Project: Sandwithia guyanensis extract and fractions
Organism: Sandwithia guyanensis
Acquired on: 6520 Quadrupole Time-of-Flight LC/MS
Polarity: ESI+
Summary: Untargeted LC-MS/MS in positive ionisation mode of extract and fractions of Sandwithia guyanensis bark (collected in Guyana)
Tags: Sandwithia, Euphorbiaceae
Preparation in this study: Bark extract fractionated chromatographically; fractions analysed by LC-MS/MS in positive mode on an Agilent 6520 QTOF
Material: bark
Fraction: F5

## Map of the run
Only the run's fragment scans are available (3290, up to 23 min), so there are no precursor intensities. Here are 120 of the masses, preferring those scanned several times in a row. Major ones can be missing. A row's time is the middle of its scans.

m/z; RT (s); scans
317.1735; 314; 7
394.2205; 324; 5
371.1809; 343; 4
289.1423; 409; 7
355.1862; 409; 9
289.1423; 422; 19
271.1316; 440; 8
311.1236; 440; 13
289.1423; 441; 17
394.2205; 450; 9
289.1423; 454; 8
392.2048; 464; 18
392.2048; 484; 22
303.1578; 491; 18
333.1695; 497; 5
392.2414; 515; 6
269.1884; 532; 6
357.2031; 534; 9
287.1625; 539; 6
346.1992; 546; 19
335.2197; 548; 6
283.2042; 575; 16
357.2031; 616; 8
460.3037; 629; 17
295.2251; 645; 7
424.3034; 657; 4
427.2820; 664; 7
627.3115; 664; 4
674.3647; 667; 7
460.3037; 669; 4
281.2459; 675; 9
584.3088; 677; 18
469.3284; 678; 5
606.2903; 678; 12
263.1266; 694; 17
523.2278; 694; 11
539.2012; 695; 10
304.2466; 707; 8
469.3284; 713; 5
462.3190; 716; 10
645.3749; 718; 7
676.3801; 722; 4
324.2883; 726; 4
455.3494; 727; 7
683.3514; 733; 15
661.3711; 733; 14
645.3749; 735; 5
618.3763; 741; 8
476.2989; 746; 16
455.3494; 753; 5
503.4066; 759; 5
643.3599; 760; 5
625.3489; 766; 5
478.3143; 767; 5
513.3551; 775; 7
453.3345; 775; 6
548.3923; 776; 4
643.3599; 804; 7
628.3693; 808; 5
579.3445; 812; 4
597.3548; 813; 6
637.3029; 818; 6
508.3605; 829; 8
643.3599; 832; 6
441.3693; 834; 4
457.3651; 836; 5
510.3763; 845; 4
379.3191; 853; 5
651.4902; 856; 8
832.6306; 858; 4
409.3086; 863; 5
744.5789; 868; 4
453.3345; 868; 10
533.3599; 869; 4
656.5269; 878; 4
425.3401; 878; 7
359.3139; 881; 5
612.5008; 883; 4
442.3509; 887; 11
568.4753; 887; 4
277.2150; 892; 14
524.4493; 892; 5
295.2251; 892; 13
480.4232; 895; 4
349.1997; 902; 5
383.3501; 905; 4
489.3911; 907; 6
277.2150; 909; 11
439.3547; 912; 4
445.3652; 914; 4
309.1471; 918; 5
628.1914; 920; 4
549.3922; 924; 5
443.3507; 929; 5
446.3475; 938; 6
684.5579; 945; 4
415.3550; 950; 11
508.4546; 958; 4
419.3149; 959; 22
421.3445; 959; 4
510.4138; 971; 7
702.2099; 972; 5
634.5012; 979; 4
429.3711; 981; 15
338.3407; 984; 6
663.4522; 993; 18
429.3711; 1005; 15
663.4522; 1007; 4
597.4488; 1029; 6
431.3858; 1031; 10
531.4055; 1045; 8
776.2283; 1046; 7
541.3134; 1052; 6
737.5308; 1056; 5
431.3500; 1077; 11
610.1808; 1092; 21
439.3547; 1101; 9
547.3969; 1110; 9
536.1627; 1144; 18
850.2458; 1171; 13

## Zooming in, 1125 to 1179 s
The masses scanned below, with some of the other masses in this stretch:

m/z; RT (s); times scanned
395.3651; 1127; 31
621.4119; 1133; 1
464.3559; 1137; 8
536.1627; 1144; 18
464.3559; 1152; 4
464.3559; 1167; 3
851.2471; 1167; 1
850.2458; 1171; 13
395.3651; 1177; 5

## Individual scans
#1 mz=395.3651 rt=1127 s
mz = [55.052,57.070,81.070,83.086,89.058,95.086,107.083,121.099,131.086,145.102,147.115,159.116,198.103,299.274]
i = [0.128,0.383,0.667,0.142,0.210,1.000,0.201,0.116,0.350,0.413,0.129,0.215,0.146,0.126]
Tentative composition C29H47+. (p = 0.80).
Assigned peaks:
  57.070: C4H9+
  81.070: C6H9+
  83.086: C6H11+
  95.086: C7H11+
  131.086: C10H11+
  159.116: C12H15+
  299.274: C22H35+ (loss of C7H12)

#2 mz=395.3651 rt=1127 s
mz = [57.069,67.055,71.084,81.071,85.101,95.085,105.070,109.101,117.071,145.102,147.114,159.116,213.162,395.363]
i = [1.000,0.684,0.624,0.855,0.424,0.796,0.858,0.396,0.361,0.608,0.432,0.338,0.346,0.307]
C29H47+; most likely C29H50O2 as [M+H-2H2O]+. No structure assigned. (p = 0.82). Class: Steroids and steroid derivatives.
Assigned peaks:
  57.069: C4H9+
  67.055: C5H7+
  85.101: C6H13+
  95.085: C7H11+
  105.070: C8H9+
  109.101: C8H13+
  117.071: C9H9+
  145.102: C11H13+
  159.116: C12H15+
  395.363: precursor

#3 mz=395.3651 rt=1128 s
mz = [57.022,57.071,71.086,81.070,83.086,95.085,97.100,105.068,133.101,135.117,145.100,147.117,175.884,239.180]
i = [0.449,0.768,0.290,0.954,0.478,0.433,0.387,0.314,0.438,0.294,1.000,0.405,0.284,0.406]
C29H47+; most likely C29H50O2 as [M+H-2H2O]+. No structure assigned. (p = 0.79). Class: Steroids and steroid derivatives.
Assigned peaks:
  57.071: C4H9+
  71.086: C5H11+
  81.070: C6H9+
  83.086: C6H11+
  95.085: C7H11+
  133.101: C10H13+
  135.117: C10H15+
  147.117: C11H15+
  239.180: C18H23+

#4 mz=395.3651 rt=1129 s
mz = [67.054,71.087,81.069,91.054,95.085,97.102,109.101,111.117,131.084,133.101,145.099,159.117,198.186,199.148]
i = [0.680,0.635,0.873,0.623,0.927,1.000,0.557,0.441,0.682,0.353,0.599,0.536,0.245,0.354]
Tentative composition C29H47+. (p = 0.84).
Assigned peaks:
  67.054: C5H7+
  71.087: C5H11+
  81.069: C6H9+
  91.054: C7H7+
  95.085: C7H11+
  97.102: C7H13+
  109.101: C8H13+
  111.117: C8H15+
  133.101: C10H13+
  159.117: C12H15+
  199.148: C15H19+

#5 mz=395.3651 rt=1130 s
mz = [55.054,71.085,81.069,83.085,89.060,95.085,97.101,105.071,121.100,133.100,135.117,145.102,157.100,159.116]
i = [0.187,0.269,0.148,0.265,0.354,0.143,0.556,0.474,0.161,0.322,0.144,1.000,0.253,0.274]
Tentative composition C29H47+. (p = 0.83).
Assigned peaks:
  55.054: C4H7+
  71.085: C5H11+
  83.085: C6H11+
  97.101: C7H13+
  105.071: C8H9+
  133.100: C10H13+
  135.117: C10H15+
  159.116: C12H15+

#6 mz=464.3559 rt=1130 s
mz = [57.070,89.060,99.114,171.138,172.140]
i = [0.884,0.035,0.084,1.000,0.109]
Likely Tetraethylene glycol di(2-ethylhexanoate), CCCCC(CC)C(=O)OCCOCCOCCOCCOC(=O)C(CC)CCCC or a close isomer (C24H46O7, [M+NH4]+). (p = 0.86).
Assigned peaks:
  57.070: C4H9+
  171.138: C10H19O2+
Possible structures for C24H46O7 [M+NH4]+ (probability):
  Tetraethylene glycol di(2-ethylhexanoate), CCCCC(CC)C(=O)OCCOCCOCCOCCOC(=O)C(CC)CCCC 0.37
  not listed 0.63

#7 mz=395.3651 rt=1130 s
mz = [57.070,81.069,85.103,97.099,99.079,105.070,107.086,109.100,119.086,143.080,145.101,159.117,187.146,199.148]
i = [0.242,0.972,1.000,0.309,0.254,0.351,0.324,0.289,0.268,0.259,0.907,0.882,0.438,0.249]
Ion formula C29H47+; adduct and structure open. (p = 0.91).
Assigned peaks:
  57.070: C4H9+
  81.069: C6H9+
  105.070: C8H9+
  107.086: C8H11+
  109.100: C8H13+
  119.086: C9H11+
  145.101: C11H13+
  159.117: C12H15+
  199.148: C15H19+

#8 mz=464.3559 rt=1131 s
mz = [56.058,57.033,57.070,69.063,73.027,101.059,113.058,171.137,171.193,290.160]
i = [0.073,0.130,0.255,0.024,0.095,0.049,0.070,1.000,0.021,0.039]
Likely Tetraethylene glycol di(2-ethylhexanoate), CCCCC(CC)C(=O)OCCOCCOCCOCCOC(=O)C(CC)CCCC (C24H46O7, [M+NH4]+). (p = 0.89). Class: Fatty Acyls.
Assigned peaks:
  57.033: C3H5O+
  57.070: C4H9+ (piece *CCCC)
  101.059: C5H9O2+
  171.137: C10H19O2+ (piece *CCOC(=O)C(CC)CCCC)
Possible structures for C24H46O7 [M+NH4]+ (probability):
  Tetraethylene glycol di(2-ethylhexanoate), CCCCC(CC)C(=O)OCCOCCOCCOCCOC(=O)C(CC)CCCC 0.89
  not listed 0.11

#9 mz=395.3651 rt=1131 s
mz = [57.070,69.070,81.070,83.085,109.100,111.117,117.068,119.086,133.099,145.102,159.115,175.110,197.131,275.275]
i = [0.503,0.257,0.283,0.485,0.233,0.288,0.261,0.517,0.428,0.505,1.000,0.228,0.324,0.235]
Tentative composition C29H47+.

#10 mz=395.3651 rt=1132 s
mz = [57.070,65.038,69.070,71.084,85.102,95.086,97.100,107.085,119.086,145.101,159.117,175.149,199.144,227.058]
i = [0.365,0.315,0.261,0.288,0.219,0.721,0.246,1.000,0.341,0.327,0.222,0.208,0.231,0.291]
Ion formula C29H47+; adduct and structure open. (p = 0.99).
Assigned peaks:
  57.070: C4H9+
  65.038: C5H5+
  69.070: C5H9+
  85.102: C6H13+
  95.086: C7H11+
  107.085: C8H11+
  119.086: C9H11+
  145.101: C11H13+
  159.117: C12H15+

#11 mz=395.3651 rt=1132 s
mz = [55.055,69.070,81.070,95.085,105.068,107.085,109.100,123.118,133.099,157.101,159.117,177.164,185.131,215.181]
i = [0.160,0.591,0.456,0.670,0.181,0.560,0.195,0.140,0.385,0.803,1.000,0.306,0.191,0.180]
Tentative composition C29H47+. (p = 0.57).
Assigned peaks:
  55.055: C4H7+
  69.070: C5H9+
  81.070: C6H9+
  95.085: C7H11+
  107.085: C8H11+
  109.100: C8H13+
  123.118: C9H15+
  157.101: C12H13+
  159.117: C12H15+
  177.164: C13H21+

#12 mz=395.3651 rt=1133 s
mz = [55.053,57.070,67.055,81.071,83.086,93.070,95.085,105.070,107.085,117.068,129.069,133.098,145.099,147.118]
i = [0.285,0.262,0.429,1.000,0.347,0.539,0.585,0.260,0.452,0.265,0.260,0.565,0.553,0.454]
Ion formula C29H47+; adduct and structure open. This scan alone may not settle the call.

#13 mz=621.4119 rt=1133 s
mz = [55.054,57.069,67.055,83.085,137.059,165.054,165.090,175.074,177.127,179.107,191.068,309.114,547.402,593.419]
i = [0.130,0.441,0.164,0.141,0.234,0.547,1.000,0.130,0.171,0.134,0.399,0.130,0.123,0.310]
Tentative composition C39H57O6+. (p = 0.57).
Assigned peaks:
  55.054: C4H7+
  57.069: C4H9+
  67.055: C5H7+
  83.085: C6H11+
  137.059: C8H9O2+
  165.054: C9H9O3+
  165.090: C10H13O2+
  177.127: C12H17O+
  179.107: C11H15O2+
  593.419: C38H57O5+ (loss of CO)

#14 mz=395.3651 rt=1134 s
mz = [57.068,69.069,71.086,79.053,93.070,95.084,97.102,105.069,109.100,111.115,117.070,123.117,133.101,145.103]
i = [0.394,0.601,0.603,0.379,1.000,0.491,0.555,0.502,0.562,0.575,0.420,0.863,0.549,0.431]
Ion formula C29H47+; adduct and structure open.

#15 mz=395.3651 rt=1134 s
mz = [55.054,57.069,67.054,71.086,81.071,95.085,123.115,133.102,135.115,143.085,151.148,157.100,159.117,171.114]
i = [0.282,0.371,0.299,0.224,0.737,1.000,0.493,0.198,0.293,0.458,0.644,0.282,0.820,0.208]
Ion formula C29H47+; adduct and structure open. (p = 0.95).
Assigned peaks:
  55.054: C4H7+
  57.069: C4H9+
  67.054: C5H7+
  71.086: C5H11+
  81.071: C6H9+
  95.085: C7H11+
  133.102: C10H13+
  151.148: C11H19+
  159.117: C12H15+

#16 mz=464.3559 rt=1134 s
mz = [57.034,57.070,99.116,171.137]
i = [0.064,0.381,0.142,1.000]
Ion formula C24H50NO7+; adduct and structure open. This scan alone may not settle the call.

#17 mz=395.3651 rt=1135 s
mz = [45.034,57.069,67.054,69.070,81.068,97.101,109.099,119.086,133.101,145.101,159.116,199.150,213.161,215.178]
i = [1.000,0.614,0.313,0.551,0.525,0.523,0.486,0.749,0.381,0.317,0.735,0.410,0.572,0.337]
Tentative composition C29H47+. (p = 0.66).
Assigned peaks:
  57.069: C4H9+
  67.054: C5H7+
  69.070: C5H9+
  97.101: C7H13+
  119.086: C9H11+
  133.101: C10H13+
  145.101: C11H13+
  159.116: C12H15+

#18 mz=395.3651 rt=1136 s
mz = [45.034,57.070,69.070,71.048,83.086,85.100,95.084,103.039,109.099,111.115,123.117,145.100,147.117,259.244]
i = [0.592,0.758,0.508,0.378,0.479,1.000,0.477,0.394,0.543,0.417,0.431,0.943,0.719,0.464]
Ion formula C29H47+; adduct and structure open. This scan alone may not settle the call. (p = 0.93).
Assigned peaks:
  57.070: C4H9+
  69.070: C5H9+
  83.086: C6H11+
  85.100: C6H13+
  123.117: C9H15+
  147.117: C11H15+

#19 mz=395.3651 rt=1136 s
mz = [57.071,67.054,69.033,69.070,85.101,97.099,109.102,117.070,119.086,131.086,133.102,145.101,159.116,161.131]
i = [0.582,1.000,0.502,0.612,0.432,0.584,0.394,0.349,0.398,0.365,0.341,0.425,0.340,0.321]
Ion formula C29H47+; adduct and structure open. (p = 0.96).
Assigned peaks:
  67.054: C5H7+
  69.070: C5H9+
  85.101: C6H13+
  109.102: C8H13+
  117.070: C9H9+
  119.086: C9H11+
  131.086: C10H11+
  133.102: C10H13+
  145.101: C11H13+

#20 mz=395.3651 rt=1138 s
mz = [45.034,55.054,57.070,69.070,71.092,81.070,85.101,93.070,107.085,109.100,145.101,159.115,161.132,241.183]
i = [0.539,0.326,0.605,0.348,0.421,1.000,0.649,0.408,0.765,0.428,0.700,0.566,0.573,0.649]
Ion formula C29H47+; adduct and structure open. (p = 0.97).
Assigned peaks:
  55.054: C4H7+
  57.070: C4H9+
  69.070: C5H9+
  81.070: C6H9+
  85.101: C6H13+
  93.070: C7H9+
  107.085: C8H11+
  145.101: C11H13+
  161.132: C12H17+

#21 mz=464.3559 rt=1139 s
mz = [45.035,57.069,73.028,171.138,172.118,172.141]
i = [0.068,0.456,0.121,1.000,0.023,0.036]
C24H46O7, seen as [M+NH4]+; assigned to Tetraethylene glycol di(2-ethylhexanoate), CCCCC(CC)C(=O)OCCOCCOCCOCCOC(=O)C(CC)CCCC. (p = 0.91).
Assigned peaks:
  57.069: C4H9+ (piece *CCCC)
  73.028: C3H5O2+
  171.138: C10H19O2+ (piece *CCOC(=O)C(CC)CCCC)
Possible structures for C24H46O7 [M+NH4]+ (probability):
  Tetraethylene glycol di(2-ethylhexanoate), CCCCC(CC)C(=O)OCCOCCOCCOCCOC(=O)C(CC)CCCC 0.91
  not listed 0.09

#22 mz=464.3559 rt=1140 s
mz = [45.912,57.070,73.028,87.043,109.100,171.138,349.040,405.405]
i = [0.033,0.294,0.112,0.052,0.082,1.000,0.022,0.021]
C24H46O7, seen as [M+NH4]+; assigned to Tetraethylene glycol di(2-ethylhexanoate), CCCCC(CC)C(=O)OCCOCCOCCOCCOC(=O)C(CC)CCCC. (p = 0.90). Class: Fatty Acyls.
Assigned peaks:
  57.070: C4H9+ (piece *CCCC)
  73.028: C3H5O2+
  87.043: C4H7O2+
  171.138: C10H19O2+ (piece *CCOC(=O)C(CC)CCCC)
Possible structures for C24H46O7 [M+NH4]+ (probability):
  Tetraethylene glycol di(2-ethylhexanoate), CCCCC(CC)C(=O)OCCOCCOCCOCCOC(=O)C(CC)CCCC 0.90
  not listed 0.10

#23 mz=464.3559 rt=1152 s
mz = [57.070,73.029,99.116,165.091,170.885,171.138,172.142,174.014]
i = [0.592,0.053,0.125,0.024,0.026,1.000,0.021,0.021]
C24H46O7, seen as [M+NH4]+; assigned to Tetraethylene glycol di(2-ethylhexanoate), CCCCC(CC)C(=O)OCCOCCOCCOCCOC(=O)C(CC)CCCC. (p = 0.90). Class: Fatty Acyls.
Assigned peaks:
  57.070: C4H9+ (piece *CCCC)
  73.029: C3H5O2+
  99.116: C7H15+ (piece *C(CC)CCCC)
  171.138: C10H19O2+ (piece *CCOC(=O)C(CC)CCCC)
Possible structures for C24H46O7 [M+NH4]+ (probability):
  Tetraethylene glycol di(2-ethylhexanoate), CCCCC(CC)C(=O)OCCOCCOCCOCCOC(=O)C(CC)CCCC 0.90
  not listed 0.10

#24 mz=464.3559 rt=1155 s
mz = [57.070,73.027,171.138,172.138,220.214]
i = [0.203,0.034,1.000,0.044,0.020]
C24H46O7, seen as [M+NH4]+; assigned to Tetraethylene glycol di(2-ethylhexanoate), CCCCC(CC)C(=O)OCCOCCOCCOCCOC(=O)C(CC)CCCC. (p = 0.91). Class: Fatty Acyls.
Assigned peaks:
  57.070: C4H9+ (piece *CCCC)
  171.138: C10H19O2+ (piece *CCOC(=O)C(CC)CCCC)
Possible structures for C24H46O7 [M+NH4]+ (probability):
  Tetraethylene glycol di(2-ethylhexanoate), CCCCC(CC)C(=O)OCCOCCOCCOCCOC(=O)C(CC)CCCC 0.91
  not listed 0.09

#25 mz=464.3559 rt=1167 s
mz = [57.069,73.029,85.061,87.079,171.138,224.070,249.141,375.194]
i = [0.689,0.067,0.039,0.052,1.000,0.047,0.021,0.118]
C24H46O7, seen as [M+NH4]+; assigned to Tetraethylene glycol di(2-ethylhexanoate), CCCCC(CC)C(=O)OCCOCCOCCOCCOC(=O)C(CC)CCCC. (p = 0.90).
Assigned peaks:
  57.069: C4H9+ (piece *CCCC)
  73.029: C3H5O2+
  171.138: C10H19O2+ (piece *CCOC(=O)C(CC)CCCC)
Possible structures for C24H46O7 [M+NH4]+ (probability):
  Tetraethylene glycol di(2-ethylhexanoate), CCCCC(CC)C(=O)OCCOCCOCCOCCOC(=O)C(CC)CCCC 0.90
  not listed 0.10

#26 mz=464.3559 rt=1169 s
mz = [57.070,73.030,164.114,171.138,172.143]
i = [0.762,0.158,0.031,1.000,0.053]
C24H46O7, seen as [M+NH4]+; assigned to Tetraethylene glycol di(2-ethylhexanoate), CCCCC(CC)C(=O)OCCOCCOCCOCCOC(=O)C(CC)CCCC. (p = 0.91). Class: Fatty Acyls.
Assigned peaks:
  57.070: C4H9+ (piece *CCCC)
  171.138: C10H19O2+ (piece *CCOC(=O)C(CC)CCCC)
Possible structures for C24H46O7 [M+NH4]+ (probability):
  Tetraethylene glycol di(2-ethylhexanoate), CCCCC(CC)C(=O)OCCOCCOCCOCCOC(=O)C(CC)CCCC 0.91
  not listed 0.09

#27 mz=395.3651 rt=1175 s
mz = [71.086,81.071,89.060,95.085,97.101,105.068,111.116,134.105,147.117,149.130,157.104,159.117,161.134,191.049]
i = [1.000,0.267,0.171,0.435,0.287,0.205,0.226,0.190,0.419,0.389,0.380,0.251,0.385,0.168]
Ion formula C29H47+; adduct and structure open. (p = 0.95). Class: Steroids and steroid derivatives.
Assigned peaks:
  71.086: C5H11+
  81.071: C6H9+
  95.085: C7H11+
  97.101: C7H13+
  111.116: C8H15+
  147.117: C11H15+
  159.117: C12H15+

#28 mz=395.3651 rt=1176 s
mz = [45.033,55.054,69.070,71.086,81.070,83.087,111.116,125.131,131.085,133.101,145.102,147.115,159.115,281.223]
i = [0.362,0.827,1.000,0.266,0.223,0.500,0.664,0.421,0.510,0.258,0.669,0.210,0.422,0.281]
Ion formula C29H47+; adduct and structure open. (p = 0.98).
Assigned peaks:
  55.054: C4H7+
  69.070: C5H9+
  71.086: C5H11+
  81.070: C6H9+
  111.116: C8H15+
  131.085: C10H11+
  133.101: C10H13+

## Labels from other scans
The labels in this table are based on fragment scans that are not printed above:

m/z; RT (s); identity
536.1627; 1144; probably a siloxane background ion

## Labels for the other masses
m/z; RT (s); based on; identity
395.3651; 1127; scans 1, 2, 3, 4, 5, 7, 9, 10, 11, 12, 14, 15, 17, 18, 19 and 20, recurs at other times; probably C29H50O2 [M+H-2H2O]+ (perhaps background, or a peak's tail)
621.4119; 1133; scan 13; tentatively C39H57O6+
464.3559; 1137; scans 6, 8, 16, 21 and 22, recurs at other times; likely Tetraethylene glycol di(2-ethylhexanoate) or an isomer, C24H46O7 [M+NH4]+, usually a lab contaminant (perhaps background, or a peak's tail)
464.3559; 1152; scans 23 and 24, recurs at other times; Tetraethylene glycol di(2-ethylhexanoate), C24H46O7 [M+NH4]+, usually a lab contaminant (perhaps background, or a peak's tail)
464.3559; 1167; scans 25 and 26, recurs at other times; Tetraethylene glycol di(2-ethylhexanoate), C24H46O7 [M+NH4]+, usually a lab contaminant (perhaps background, or a peak's tail)
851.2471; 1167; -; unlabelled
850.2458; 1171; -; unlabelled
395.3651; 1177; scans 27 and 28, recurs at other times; C29H47+ (perhaps background, or a peak's tail)